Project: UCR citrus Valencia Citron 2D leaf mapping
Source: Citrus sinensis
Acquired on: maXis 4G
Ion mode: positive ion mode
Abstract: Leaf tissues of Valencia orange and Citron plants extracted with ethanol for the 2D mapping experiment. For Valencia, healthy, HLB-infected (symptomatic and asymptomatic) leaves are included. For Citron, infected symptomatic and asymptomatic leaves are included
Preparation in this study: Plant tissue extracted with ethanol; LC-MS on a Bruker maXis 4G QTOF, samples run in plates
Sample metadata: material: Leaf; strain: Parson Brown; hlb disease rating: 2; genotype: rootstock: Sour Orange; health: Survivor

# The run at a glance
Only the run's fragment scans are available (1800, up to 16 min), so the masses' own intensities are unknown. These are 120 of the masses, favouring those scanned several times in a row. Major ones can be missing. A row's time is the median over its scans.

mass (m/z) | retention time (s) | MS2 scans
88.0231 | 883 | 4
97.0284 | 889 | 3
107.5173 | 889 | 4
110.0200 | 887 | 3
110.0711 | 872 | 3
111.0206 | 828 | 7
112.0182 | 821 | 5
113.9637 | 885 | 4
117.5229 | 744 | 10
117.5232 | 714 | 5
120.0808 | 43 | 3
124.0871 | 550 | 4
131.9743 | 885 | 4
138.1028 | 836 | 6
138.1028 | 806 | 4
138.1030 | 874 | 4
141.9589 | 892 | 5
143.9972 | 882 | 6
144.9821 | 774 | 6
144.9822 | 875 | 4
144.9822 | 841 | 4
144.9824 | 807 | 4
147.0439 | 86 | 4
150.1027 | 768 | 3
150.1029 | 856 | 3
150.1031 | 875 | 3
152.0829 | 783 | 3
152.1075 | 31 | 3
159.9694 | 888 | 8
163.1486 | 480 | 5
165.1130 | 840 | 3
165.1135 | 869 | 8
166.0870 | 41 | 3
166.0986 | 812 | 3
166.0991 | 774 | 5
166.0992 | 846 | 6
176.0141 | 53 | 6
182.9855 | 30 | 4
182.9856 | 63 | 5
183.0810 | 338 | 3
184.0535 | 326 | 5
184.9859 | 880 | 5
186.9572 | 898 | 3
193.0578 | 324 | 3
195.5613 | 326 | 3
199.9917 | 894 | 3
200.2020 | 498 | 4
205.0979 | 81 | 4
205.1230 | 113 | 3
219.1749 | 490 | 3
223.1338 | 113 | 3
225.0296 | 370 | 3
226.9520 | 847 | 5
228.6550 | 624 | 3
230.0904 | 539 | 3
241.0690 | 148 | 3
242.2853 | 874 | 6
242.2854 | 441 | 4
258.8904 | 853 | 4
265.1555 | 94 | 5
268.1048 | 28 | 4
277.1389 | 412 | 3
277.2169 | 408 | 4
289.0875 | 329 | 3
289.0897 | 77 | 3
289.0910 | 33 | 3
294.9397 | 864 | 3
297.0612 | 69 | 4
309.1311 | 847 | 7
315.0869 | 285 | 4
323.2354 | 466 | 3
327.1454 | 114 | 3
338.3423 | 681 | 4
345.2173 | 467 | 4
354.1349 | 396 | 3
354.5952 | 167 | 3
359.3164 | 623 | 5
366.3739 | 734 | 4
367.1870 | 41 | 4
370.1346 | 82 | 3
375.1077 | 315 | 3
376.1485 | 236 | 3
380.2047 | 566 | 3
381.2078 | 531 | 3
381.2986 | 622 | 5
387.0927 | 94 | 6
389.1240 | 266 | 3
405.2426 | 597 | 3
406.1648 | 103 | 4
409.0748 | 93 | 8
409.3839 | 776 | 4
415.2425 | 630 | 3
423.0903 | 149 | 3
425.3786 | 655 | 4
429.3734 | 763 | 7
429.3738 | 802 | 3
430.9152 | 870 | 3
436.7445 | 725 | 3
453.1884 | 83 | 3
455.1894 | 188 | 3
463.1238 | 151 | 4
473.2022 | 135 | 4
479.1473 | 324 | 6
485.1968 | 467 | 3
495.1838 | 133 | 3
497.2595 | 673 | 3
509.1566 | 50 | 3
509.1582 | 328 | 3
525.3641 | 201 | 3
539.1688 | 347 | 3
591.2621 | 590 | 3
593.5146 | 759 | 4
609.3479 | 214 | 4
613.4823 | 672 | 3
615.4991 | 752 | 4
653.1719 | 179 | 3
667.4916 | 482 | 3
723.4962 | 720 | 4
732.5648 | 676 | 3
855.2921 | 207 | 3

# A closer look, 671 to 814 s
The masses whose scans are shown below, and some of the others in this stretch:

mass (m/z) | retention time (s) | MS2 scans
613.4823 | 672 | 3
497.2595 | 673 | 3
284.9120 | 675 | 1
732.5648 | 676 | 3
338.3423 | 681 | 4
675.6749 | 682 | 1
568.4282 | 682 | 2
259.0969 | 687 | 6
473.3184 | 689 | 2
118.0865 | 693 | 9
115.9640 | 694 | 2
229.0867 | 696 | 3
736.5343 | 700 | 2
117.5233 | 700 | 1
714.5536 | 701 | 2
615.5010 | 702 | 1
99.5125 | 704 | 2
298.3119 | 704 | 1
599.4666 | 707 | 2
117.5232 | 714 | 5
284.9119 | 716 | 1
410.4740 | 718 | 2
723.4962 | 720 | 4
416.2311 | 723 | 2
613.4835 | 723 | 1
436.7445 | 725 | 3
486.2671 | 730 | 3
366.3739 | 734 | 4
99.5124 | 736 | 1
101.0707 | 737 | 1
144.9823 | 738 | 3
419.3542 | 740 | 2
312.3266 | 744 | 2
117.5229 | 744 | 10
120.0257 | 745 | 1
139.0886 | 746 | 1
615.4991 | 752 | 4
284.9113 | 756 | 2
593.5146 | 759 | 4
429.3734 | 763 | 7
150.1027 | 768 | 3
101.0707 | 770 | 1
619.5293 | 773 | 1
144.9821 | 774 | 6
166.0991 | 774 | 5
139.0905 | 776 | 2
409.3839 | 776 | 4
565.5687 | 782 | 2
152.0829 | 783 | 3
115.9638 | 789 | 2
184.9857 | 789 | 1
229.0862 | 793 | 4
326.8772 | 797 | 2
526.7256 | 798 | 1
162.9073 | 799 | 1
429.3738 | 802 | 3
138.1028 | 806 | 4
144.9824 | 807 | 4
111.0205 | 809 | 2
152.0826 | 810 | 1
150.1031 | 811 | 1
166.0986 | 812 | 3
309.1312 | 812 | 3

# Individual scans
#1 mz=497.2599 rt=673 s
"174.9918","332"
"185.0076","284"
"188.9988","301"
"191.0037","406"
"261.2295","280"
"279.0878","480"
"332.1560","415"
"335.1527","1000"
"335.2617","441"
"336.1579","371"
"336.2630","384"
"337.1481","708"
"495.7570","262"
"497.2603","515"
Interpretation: No confident formula. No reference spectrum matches.

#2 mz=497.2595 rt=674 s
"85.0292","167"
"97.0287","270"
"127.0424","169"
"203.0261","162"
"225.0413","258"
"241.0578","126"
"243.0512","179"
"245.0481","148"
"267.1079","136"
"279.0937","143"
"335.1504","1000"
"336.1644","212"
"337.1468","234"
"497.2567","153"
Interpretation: By mass alone: 85.0292 C4H5O2+. No confident formula. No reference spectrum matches.

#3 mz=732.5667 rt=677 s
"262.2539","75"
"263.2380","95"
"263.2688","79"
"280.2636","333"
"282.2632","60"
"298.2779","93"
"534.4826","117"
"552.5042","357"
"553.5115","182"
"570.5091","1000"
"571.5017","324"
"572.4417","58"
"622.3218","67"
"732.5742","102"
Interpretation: A weak lead: HexCer 34:1;O4, C40H77NO10, [M+H]+.
Fragment ions: 570.5091: C34H68NO5+; 534.4826: C34H64NO3+; 280.2636: C18H34NO+; 263.2380: C18H31O+; 262.2539: C18H32N+

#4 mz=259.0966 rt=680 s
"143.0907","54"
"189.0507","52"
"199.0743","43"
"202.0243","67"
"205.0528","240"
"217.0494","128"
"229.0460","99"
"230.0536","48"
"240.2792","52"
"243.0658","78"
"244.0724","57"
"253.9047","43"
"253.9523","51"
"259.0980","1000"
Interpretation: Ion C15H15O4+, likely [M+H]+ of C15H14O4; structure open.

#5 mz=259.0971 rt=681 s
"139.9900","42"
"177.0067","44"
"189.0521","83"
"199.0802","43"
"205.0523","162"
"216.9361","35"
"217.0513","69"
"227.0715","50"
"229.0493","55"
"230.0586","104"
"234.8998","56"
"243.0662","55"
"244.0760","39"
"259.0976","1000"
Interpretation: Ion formula C15H15O4+; adduct and structure open.

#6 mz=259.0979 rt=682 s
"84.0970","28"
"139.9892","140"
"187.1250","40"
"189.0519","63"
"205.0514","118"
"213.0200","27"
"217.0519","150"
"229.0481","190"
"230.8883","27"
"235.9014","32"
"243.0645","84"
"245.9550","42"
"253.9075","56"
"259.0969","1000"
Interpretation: Best ion formula, uncertain: C15H15O4+.

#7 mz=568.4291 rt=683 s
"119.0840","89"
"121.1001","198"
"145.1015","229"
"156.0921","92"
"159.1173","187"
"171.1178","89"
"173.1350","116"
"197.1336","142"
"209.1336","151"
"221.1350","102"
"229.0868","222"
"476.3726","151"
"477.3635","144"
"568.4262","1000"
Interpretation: Losses from the precursor: C3H9NO2 to 477.3635. By mass alone: 159.1173 C12H15+, 145.1015 C11H13+. No confident formula. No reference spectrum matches.

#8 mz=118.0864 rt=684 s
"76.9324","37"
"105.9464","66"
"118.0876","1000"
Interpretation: Best ion formula, uncertain: C5H12NO2+. This scan alone may not settle the call.

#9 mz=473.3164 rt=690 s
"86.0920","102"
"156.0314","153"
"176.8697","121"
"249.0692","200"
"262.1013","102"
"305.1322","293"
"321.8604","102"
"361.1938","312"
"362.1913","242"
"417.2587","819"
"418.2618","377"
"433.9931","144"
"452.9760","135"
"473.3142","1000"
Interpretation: Ion formula C29H46O3P+; adduct and structure open. This scan alone may not settle the call.

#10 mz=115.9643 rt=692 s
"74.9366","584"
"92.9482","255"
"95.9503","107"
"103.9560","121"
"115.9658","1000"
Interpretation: Reads as inorganic or metal-containing ion. This scan alone may not settle the call.

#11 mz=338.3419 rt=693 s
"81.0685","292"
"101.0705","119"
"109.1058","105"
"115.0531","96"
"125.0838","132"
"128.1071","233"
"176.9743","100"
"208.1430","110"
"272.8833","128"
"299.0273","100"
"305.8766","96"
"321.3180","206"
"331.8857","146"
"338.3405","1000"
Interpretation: Best ion formula, uncertain: C22H44NO+.

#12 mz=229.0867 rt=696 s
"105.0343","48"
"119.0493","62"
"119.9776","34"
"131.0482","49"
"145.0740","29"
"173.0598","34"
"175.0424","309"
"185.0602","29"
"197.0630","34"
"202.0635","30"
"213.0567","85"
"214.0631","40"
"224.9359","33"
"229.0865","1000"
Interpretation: Best ion formula, uncertain: C14H13O3+.

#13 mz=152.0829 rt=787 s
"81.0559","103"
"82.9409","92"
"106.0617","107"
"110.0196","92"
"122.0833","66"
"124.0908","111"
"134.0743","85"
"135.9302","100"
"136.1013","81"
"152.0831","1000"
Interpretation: Best ion formula, uncertain: C7H10N3O+. This scan alone may not settle the call.

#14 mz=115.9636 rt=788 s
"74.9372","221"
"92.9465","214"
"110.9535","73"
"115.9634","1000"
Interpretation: Reads as inorganic or metal-containing ion.

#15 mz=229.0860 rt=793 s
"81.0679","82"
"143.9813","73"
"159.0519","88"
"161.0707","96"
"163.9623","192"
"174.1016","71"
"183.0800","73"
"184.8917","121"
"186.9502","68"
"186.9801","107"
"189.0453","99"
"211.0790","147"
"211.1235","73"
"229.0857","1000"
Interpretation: Best ion formula, uncertain: C14H13O3+.

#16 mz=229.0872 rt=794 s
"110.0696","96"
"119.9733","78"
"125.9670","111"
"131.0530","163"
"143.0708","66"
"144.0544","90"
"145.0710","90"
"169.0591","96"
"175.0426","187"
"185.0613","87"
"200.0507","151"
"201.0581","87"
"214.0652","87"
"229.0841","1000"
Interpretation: Best ion formula, uncertain: C14H13O3+. This scan alone may not settle the call.

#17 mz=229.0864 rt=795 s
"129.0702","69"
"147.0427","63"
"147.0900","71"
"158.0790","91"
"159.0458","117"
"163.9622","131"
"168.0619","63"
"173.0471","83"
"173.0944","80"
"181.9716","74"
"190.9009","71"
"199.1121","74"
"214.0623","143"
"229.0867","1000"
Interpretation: Best ion formula, uncertain: C14H13O3+.

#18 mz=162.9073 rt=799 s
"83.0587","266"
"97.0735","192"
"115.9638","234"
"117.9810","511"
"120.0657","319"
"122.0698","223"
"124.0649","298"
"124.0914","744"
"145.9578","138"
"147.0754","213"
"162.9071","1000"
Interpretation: No confident formula. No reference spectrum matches.

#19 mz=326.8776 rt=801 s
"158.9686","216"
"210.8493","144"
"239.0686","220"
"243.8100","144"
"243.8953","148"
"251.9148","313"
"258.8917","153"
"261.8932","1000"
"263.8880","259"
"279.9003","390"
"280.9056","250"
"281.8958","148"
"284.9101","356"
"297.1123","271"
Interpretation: Reads as inorganic or metal-containing ion. This scan alone may not settle the call.

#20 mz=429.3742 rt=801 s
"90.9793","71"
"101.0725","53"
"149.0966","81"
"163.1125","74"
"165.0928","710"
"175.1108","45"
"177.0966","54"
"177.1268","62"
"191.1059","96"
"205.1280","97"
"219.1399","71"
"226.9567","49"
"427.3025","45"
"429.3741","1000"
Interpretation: Best ion formula, uncertain: C29H49O2+.

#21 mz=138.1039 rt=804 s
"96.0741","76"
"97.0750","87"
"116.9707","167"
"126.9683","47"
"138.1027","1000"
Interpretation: Best ion formula, uncertain: C7H12N3+.

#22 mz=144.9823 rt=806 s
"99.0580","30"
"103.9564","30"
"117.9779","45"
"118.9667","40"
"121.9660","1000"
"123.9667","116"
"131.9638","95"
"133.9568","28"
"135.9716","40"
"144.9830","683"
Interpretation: Reads as inorganic or metal-containing ion.

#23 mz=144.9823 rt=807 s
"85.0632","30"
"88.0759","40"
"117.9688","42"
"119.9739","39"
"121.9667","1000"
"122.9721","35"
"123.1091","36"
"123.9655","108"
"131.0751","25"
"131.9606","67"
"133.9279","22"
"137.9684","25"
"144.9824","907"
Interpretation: Reads as inorganic or metal-containing ion.

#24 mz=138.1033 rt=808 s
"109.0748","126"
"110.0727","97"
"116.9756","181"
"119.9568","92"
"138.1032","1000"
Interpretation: Ion formula C7H12N3+; adduct and structure open. This scan alone may not settle the call.

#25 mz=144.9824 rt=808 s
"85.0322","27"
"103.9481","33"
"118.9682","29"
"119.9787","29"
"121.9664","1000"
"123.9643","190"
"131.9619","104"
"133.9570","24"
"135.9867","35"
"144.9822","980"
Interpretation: Reads as inorganic or metal-containing ion.

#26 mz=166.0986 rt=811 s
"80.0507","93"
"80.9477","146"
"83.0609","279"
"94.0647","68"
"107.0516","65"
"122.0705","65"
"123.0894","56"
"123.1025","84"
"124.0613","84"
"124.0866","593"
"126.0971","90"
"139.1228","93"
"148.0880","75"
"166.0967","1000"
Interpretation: Losses from the precursor: H2O to 148.0880. Tentative formulas, best first: C8H12N3O+, score 0.55. The first would be C8H11N3O as [M+H]+. Under C8H12N3O+: peaks explained: 148.0880 C8H10N3+, 124.0866 C6H10N3+, 122.0705 C6H8N3+, 94.0647 C6H8N+, 83.0609 C4H7N2+, 80.0507 C5H6N+. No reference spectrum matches.

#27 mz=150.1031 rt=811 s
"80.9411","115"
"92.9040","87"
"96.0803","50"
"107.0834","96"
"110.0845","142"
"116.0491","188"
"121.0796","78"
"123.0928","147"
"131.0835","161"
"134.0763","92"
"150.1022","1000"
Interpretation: Ion formula C8H12N3+; adduct and structure open. This scan alone may not settle the call.

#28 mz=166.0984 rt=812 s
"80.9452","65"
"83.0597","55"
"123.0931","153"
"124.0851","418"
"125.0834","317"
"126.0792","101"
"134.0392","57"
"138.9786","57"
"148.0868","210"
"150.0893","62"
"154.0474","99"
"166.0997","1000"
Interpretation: Losses from the precursor: H2O to 148.0868, HNCO to 123.0931. No confident formula. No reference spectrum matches.

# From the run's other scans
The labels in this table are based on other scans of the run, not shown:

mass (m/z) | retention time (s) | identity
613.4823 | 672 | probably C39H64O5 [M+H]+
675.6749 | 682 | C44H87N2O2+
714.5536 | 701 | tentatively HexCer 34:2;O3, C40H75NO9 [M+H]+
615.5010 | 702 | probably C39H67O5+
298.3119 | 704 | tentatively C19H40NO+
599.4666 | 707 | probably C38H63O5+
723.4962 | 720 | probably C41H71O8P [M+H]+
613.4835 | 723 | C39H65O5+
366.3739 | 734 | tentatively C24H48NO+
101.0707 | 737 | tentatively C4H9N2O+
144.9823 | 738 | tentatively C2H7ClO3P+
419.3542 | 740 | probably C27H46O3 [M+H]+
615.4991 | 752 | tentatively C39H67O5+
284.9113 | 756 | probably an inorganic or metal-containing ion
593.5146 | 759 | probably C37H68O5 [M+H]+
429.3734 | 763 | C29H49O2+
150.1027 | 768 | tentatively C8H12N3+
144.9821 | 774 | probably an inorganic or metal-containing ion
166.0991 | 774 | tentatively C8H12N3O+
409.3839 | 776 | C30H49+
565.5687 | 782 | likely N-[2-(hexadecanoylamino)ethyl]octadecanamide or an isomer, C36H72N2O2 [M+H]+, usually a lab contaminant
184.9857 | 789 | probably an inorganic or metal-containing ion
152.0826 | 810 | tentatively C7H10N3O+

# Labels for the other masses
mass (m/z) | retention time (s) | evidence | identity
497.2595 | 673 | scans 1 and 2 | unknown
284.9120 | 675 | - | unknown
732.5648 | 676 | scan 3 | tentatively HexCer 34:1;O4, C40H77NO10 [M+H]+
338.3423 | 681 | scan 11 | tentatively C22H44NO+
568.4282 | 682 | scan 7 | unknown
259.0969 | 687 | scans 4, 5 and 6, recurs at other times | probably C15H14O4 [M+H]+ (perhaps background, or a peak's tail)
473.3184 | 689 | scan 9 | probably C29H46O3P+
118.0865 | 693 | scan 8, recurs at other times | tentatively C5H12NO2+ (perhaps background, or a peak's tail)
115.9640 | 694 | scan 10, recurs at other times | probably an inorganic or metal-containing ion (perhaps background, or a peak's tail)
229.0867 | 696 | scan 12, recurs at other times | tentatively C14H13O3+ (perhaps background, or a peak's tail)
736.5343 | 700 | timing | probably [M+Na]+ of the molecule that gives 714.5536 (tentatively HexCer 34:2;O3)
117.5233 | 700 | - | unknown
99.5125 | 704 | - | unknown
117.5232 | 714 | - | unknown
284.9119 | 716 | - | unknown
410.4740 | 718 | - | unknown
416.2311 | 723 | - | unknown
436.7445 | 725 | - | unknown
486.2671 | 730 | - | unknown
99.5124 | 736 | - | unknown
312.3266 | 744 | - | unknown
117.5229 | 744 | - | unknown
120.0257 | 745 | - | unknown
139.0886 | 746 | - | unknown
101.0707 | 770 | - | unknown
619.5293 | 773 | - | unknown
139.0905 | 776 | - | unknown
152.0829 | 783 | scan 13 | tentatively C7H10N3O+
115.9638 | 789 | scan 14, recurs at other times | probably an inorganic or metal-containing ion (perhaps background, or a peak's tail)
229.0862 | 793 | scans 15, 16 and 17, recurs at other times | tentatively C14H13O3+ (perhaps background, or a peak's tail)
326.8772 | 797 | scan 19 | probably an inorganic or metal-containing ion
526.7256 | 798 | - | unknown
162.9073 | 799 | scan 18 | unknown
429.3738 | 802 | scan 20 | tentatively C29H49O2+
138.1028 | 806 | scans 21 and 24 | tentatively C7H12N3+
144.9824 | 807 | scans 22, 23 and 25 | probably an inorganic or metal-containing ion
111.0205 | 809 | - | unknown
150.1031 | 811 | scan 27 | probably C8H12N3+
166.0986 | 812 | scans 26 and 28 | unknown
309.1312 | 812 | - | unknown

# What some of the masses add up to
- At 701 s, 2 masses probably come from one molecule, tentatively HexCer 34:2;O3 (C40H75NO9): 714.5536 [M+H]+ and 736.5343 [M+Na]+.